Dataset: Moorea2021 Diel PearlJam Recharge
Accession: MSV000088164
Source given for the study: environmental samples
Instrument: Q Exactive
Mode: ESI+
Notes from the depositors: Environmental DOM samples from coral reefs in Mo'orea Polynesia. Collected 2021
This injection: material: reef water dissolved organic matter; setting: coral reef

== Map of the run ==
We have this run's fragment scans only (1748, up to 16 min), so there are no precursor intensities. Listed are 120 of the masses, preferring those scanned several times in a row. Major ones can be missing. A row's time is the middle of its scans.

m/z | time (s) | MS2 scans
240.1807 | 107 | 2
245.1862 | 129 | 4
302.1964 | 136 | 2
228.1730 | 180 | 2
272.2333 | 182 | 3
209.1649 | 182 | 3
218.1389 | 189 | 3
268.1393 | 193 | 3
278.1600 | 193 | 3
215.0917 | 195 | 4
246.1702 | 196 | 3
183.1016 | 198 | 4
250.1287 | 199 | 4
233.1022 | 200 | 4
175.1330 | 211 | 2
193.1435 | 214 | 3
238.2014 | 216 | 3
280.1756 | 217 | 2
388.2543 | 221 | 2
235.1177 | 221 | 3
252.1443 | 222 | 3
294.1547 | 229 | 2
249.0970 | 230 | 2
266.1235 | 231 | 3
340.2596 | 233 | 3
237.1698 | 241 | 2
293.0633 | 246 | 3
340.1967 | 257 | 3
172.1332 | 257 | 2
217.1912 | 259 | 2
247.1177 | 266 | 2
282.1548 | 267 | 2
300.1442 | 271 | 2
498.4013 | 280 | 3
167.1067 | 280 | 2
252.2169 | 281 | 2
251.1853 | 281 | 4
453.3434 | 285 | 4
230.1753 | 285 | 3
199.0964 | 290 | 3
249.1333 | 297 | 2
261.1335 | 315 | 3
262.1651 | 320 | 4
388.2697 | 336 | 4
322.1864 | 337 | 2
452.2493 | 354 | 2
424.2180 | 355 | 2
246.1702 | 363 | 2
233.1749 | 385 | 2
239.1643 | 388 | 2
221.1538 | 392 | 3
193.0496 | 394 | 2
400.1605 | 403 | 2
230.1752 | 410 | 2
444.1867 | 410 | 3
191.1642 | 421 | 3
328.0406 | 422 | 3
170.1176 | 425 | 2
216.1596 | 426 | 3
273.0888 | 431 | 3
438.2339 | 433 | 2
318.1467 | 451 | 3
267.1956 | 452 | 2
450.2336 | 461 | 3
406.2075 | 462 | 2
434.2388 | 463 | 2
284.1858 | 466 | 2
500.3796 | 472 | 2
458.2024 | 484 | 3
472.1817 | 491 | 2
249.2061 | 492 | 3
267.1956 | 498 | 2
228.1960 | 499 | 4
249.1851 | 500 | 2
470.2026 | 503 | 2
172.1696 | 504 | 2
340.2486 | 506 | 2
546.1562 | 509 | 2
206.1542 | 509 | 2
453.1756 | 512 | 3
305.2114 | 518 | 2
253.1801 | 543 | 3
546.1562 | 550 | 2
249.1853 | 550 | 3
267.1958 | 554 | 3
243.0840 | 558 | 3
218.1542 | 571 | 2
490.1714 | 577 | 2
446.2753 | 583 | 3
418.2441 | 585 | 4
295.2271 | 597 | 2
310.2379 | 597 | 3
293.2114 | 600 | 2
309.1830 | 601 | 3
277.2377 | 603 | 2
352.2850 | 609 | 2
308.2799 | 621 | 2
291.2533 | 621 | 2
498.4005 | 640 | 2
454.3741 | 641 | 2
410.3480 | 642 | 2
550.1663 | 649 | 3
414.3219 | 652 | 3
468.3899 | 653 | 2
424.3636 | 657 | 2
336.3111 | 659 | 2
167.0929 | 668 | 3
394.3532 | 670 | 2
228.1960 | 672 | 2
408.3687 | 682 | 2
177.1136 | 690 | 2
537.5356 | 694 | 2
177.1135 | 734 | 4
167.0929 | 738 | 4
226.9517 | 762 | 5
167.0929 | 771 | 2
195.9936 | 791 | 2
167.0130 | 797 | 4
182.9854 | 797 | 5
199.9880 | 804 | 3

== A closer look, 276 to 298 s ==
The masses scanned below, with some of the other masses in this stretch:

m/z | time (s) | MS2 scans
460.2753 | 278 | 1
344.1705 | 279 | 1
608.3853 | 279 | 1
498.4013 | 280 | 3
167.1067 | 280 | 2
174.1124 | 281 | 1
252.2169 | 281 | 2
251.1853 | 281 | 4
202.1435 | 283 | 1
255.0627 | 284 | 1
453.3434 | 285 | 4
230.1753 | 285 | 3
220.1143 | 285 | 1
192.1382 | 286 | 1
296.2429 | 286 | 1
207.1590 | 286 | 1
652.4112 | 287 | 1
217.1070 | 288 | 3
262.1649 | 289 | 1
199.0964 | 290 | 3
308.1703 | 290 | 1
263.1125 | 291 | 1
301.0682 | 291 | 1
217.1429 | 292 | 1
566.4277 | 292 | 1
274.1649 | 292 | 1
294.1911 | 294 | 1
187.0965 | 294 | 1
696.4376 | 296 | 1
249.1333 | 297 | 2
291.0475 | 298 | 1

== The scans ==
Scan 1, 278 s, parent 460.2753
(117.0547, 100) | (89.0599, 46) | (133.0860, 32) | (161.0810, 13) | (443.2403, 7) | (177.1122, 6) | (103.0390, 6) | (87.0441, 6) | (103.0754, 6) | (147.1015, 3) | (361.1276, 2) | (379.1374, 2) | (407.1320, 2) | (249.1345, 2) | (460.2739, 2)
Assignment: [M+NH4]+ of C19H38O11, probably COC(=O)COCCOCCOCCOCCOCCOCCOCCOCCO. Estimated probability 0.73. Class: Carboxylic acids and derivatives.
Annotated peaks:
87.0441 = C4H7O2+
89.0599 = C4H9O2+ (piece *CCOCCO)
103.0390 = C4H7O3+
103.0754 = C5H11O2+
117.0547 = C5H9O3+
133.0860 = C6H13O3+ (piece *CCOCCOCCO)
161.0810 = C7H13O4+
177.1122 = C8H17O4+ (piece *CCOCCOCCOCCO)
460.2739 = precursor
Candidates for C19H38O11 [M+NH4]+, with the chance of each:
COC(=O)COCCOCCOCCOCCOCCOCCOCCOCCO, p=0.73
O=C(O)CCOCCOCCOCCOCCOCCOCCOCCOCCO, p=0.05
not listed, p=0.22

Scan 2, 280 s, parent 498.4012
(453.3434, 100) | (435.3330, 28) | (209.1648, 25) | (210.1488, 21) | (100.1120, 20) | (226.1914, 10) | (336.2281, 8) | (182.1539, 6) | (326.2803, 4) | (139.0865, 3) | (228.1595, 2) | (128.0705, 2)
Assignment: Losses from the precursor: C2H7N to 453.3434. Low-mass fragments fit 100.1120 C6H14N+.

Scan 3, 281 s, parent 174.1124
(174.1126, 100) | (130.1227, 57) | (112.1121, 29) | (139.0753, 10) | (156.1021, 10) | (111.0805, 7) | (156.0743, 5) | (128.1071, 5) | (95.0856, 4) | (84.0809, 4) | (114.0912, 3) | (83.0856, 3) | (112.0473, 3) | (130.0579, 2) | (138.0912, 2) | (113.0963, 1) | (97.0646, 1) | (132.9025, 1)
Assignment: Ion formula C8H16NO3+; adduct and structure open. Possibly formed in the source. Estimated probability 1.00.
Annotated peaks:
83.0856 = C6H11+ (C2H5NO3 lost)
84.0809 = C5H10N+ (C3H6O3 lost)
95.0856 = C7H11+ (CH5NO3 lost)
111.0805 = C7H11O+ (CH5NO2 lost)
112.1121 = C7H14N+ (CH2O3 lost)
114.0912 = C6H12NO+ (C2H4O2 lost)
128.1071 = C7H14NO+ (CH2O2 lost)
130.1227 = C7H16NO+ (CO2 lost)
139.0753 = C8H11O2+ (H2O + NH3 lost)
156.1021 = C8H14NO2+ (H2O lost)
174.1126 = precursor

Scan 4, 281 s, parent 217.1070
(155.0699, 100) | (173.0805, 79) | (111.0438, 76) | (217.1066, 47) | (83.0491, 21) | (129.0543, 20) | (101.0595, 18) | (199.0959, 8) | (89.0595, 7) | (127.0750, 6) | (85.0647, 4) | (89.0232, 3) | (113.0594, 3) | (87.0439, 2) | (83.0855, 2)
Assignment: Ion formula C10H17O5+; adduct and structure open. Possibly formed in the source. Estimated probability 0.99.
Annotated peaks:
83.0491 = C5H7O+ (C5H10O4 lost)
89.0595 = C4H9O2+ (C6H8O3 lost)
101.0595 = C5H9O2+ (C5H8O3 lost)
111.0438 = C6H7O2+ (C4H10O3 lost)
127.0750 = C7H11O2+ (C3H6O3 lost)
129.0543 = C6H9O3+ (C4H8O2 lost)
155.0699 = C8H11O3+ (C2H6O2 lost)
173.0805 = C8H13O4+ (C2H4O lost)
199.0959 = C10H15O4+ (H2O lost)
217.1066 = precursor

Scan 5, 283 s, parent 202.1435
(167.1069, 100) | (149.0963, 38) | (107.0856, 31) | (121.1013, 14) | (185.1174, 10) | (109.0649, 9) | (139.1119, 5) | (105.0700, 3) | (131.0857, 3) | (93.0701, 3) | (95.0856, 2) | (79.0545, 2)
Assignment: Ion C10H20NO3+, likely [M+NH4]+ of C10H16O3; structure open. Estimated probability 0.99. Class: Lactones.
Annotated peaks:
107.0856 = C8H11+
109.0649 = C7H9O+
121.1013 = C9H13+
139.1119 = C9H15O+ (CH5NO2 lost)
149.0963 = C10H13O+ (2 H2O + NH3 lost)
167.1069 = C10H15O2+ (H2O + NH3 lost)
185.1174 = C10H17O3+ (NH3 lost)
Candidates for C10H16O3 [M+NH4]+, with the chance of each:
CC(=O)CCCCC1CCC(=O)O1 (in silico), p=0.17
CC(=O)CCC1CC(=O)OC1(C)C, p=0.03
6,6-dimethyl-5-(2-oxopropyl)oxan-2-one, CC(=O)CC1CCC(=O)OC1(C)C, p=0.03
not listed, p=0.77

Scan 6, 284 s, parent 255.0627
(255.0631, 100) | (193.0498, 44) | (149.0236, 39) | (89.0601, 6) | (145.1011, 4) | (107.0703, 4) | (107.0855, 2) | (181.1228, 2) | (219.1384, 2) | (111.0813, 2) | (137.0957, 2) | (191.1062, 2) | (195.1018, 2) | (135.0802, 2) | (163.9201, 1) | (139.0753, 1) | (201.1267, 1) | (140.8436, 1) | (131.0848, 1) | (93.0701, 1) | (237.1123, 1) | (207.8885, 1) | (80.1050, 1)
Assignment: Low-mass fragments fit 107.0703 C4H11O3+, 89.0601 C4H9O2+. Tentative formulas, best first: C13H12NaO4+ 0.09.

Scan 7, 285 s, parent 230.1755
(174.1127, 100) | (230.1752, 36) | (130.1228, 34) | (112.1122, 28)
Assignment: [M+H]+ of C12H23NO3, probably Icaridin, CCC(C)OC(=O)N1CCCCC1CCO. Estimated probability 0.81. Class: Piperidines.
Annotated peaks:
112.1122 = C7H14N+ (C5H10O3 lost)
130.1228 = C7H16NO+ (piece *N1CCCCC1CCO)
174.1127 = C8H16NO3+ (piece *OC(=O)N1CCCCC1CCO)
230.1752 = precursor
Candidates for C12H23NO3 [M+H]+, with the chance of each:
Icaridin, CCC(C)OC(=O)N1CCCCC1CCO, p=0.81
not listed, p=0.19

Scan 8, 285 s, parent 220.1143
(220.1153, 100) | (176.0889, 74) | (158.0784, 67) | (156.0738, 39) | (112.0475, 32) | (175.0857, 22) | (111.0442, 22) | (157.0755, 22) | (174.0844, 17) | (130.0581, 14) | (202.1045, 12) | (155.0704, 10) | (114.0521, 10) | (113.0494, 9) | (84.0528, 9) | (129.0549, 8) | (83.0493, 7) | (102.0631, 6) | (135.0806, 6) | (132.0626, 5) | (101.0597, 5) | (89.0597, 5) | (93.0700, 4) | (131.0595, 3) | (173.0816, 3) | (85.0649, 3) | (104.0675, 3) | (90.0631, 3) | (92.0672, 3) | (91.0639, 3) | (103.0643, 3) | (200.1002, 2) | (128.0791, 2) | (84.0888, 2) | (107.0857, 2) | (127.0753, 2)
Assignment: Losses from the precursor: H2O to 202.1045.

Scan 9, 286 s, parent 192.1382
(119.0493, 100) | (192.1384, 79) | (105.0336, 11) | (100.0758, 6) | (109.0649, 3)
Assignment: Ion formula C12H18NO+; adduct and structure open. Estimated probability 1.00. Class: Benzene and substituted derivatives.
Annotated peaks:
100.0758 = C5H10NO+ (C7H8 lost)
105.0336 = C7H5O+ (C5H13N lost)
119.0493 = C8H7O+ (C4H11N lost)
192.1384 = precursor

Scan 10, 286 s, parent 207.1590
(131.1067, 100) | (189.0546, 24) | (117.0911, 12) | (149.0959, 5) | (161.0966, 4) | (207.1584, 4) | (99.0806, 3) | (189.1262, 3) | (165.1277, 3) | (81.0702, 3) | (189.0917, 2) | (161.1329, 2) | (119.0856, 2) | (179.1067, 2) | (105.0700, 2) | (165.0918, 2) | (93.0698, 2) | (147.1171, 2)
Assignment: Ion C10H23O4+, likely [M+H]+ of C10H22O4; structure open. Estimated probability 0.95. Class: Organooxygen compounds.
Annotated peaks:
117.0911 = C6H13O2+ (C4H10O2 lost)
131.1067 = C7H15O2+ (C3H8O2 lost)
207.1584 = precursor

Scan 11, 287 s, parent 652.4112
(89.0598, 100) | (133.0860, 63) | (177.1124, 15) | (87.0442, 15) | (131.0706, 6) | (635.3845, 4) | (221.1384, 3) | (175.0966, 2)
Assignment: C28H58O15, [M+NH4]+: HO-PEG14-OH or an isomer (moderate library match). OCCOCCOCCOCCOCCOCCOCCOCCOCCOCCOCCOCCOCCOCCO.
Annotated peaks:
87.0442 = C4H7O2+
89.0598 = C4H9O2+
131.0706 = C6H11O3+
133.0860 = C6H13O3+
175.0966 = C8H15O4+
177.1124 = C8H17O4+
221.1384 = C10H21O5+

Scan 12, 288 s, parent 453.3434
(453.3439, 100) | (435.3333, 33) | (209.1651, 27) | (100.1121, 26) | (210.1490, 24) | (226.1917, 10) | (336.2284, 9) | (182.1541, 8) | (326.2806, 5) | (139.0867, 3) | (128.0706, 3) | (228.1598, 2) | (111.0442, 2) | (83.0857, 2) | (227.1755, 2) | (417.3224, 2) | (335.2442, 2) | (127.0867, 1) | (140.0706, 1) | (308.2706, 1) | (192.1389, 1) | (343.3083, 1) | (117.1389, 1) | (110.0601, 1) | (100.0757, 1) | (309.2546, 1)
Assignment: Ion formula C24H45N4O4+; adduct and structure open. Estimated probability 1.00. Class: Lactams.
Annotated peaks:
83.0857 = C6H11+
100.1121 = C6H14N+
111.0442 = C6H7O2+
127.0867 = C6H11N2O+
128.0706 = C6H10NO2+
139.0867 = C7H11N2O+
140.0706 = C7H10NO2+
182.1541 = C11H20NO+
209.1651 = C12H21N2O+
210.1490 = C12H20NO2+
226.1917 = C12H24N3O+
227.1755 = C12H23N2O2+
228.1598 = C12H22NO3+
326.2806 = C18H36N3O2+ (C6H9NO2 lost)
335.2442 = C18H31N4O2+ (C6H14O2 lost)
336.2284 = C18H30N3O3+ (C6H15NO lost)
417.3224 = C24H41N4O2+ (2 H2O lost)
435.3333 = C24H43N4O3+ (H2O lost)
453.3439 = precursor

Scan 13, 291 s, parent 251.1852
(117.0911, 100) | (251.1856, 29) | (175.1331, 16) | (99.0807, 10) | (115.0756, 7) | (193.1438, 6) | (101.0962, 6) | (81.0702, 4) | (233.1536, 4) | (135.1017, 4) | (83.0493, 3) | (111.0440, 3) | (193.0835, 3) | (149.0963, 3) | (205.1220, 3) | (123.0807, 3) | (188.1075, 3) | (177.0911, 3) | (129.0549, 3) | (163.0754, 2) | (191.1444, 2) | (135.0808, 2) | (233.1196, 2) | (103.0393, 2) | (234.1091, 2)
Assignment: Ion C12H27O5+, likely [M+H]+ of C12H26O5; structure open. Estimated probability 0.96.
Annotated peaks:
81.0702 = C6H9+
99.0807 = C6H11O+
101.0962 = C6H13O+ (C6H14O4 lost)
115.0756 = C6H11O2+
117.0911 = C6H13O2+ (C6H14O3 lost)
175.1331 = C9H19O3+ (C3H8O2 lost)
193.1438 = C9H21O4+ (C3H6O lost)
251.1856 = precursor
Candidates for C12H26O5 [M+H]+, with the chance of each:
CC(O)COCC(C)OC(C)COCC(C)O, p=0.29
Tetrapropylene glycol, CC(O)COC(C)COC(C)COC(C)CO, p=0.18
CC(O)COC(C)COCC(C)OCC(C)O, p=0.17
1-[2-[2-(2-hydroxypropoxy)propoxy]propoxy]propan-2-ol, CC(O)COCC(C)OCC(C)OCC(C)O, p=0.09
3-[3-[3-(3-hydroxypropoxy)propoxy]propoxy]propan-1-ol, OCCCOCCCOCCCOCCCO, p=0.09
not listed, p=0.18

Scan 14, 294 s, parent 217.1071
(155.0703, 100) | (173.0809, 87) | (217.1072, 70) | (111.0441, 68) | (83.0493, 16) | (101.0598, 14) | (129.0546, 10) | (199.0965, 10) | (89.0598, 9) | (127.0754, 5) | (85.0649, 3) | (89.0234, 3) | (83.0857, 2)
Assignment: Ion formula C10H17O5+; adduct and structure open. Possibly formed in the source. Estimated probability 0.99.
Annotated peaks:
83.0493 = C5H7O+ (C5H10O4 lost)
89.0598 = C4H9O2+ (C6H8O3 lost)
101.0598 = C5H9O2+ (C5H8O3 lost)
111.0441 = C6H7O2+ (C4H10O3 lost)
127.0754 = C7H11O2+ (C3H6O3 lost)
129.0546 = C6H9O3+ (C4H8O2 lost)
155.0703 = C8H11O3+ (C2H6O2 lost)
173.0809 = C8H13O4+ (C2H4O lost)
199.0965 = C10H15O4+ (H2O lost)
217.1072 = precursor

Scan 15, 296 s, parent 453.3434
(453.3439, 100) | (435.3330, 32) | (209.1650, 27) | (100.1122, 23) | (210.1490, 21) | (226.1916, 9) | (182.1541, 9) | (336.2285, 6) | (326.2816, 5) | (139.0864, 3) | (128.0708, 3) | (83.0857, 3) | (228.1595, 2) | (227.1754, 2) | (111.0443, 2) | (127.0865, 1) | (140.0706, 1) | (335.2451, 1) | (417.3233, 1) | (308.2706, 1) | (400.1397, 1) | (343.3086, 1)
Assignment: Ion formula C24H45N4O4+; adduct and structure open. Estimated probability 1.00.
Annotated peaks:
83.0857 = C6H11+
100.1122 = C6H14N+
111.0443 = C6H7O2+
127.0865 = C6H11N2O+
128.0708 = C6H10NO2+
139.0864 = C7H11N2O+
140.0706 = C7H10NO2+
182.1541 = C11H20NO+
209.1650 = C12H21N2O+
210.1490 = C12H20NO2+
226.1916 = C12H24N3O+
227.1754 = C12H23N2O2+
228.1595 = C12H22NO3+
336.2285 = C18H30N3O3+ (C6H15NO lost)
435.3330 = C24H43N4O3+ (H2O lost)
453.3439 = precursor

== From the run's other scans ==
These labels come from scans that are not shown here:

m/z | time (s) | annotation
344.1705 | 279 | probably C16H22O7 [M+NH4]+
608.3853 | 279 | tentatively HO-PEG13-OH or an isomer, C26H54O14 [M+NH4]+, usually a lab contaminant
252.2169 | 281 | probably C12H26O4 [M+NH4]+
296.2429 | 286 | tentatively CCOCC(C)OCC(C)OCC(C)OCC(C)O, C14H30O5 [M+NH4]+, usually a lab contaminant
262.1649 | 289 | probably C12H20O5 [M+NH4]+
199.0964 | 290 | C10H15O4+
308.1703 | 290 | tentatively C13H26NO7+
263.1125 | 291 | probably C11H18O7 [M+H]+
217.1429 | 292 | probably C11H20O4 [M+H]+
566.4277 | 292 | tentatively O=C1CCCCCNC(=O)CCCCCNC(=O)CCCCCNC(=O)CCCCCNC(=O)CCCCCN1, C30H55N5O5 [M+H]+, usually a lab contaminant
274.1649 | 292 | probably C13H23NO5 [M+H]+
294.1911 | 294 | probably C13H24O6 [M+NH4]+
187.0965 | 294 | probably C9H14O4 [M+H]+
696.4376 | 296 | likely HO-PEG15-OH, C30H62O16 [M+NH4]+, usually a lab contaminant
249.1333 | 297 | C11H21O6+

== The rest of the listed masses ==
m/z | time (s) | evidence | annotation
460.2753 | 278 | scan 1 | likely COC(=O)COCCOCCOCCOCCOCCOCCOCCOCCO, C19H38O11 [M+NH4]+, usually a lab contaminant
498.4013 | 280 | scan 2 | not assigned
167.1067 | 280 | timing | probably [M+H-H2O]+ of the molecule that gives 202.1435 (C10H16O3)
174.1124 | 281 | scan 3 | C8H16NO3+
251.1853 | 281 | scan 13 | probably C12H26O5 [M+H]+
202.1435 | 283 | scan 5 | probably C10H16O3 [M+NH4]+
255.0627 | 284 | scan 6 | not assigned
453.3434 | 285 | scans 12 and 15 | C24H45N4O4+
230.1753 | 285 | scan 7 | likely Icaridin, C12H23NO3 [M+H]+
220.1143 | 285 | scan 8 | not assigned
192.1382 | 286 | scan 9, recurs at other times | C12H18NO+ (perhaps background, or a peak's tail)
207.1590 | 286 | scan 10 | probably C10H22O4 [M+H]+
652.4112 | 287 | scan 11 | tentatively HO-PEG14-OH or an isomer, C28H58O15 [M+NH4]+, usually a lab contaminant
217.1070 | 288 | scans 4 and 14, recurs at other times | C10H17O5+ (perhaps background, or a peak's tail)
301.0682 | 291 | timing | probably [M+K]+ of the molecule that gives 263.1125 (C11H18O7)
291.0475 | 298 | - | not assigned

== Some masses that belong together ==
- At 283 s, 2 masses probably come from one molecule, C10H16O3: 202.1435 [M+NH4]+ and 167.1067 [M+H-H2O]+.
- At 291 s, 2 masses probably come from one molecule, C11H18O7: 263.1125 [M+H]+ and 301.0682 [M+K]+.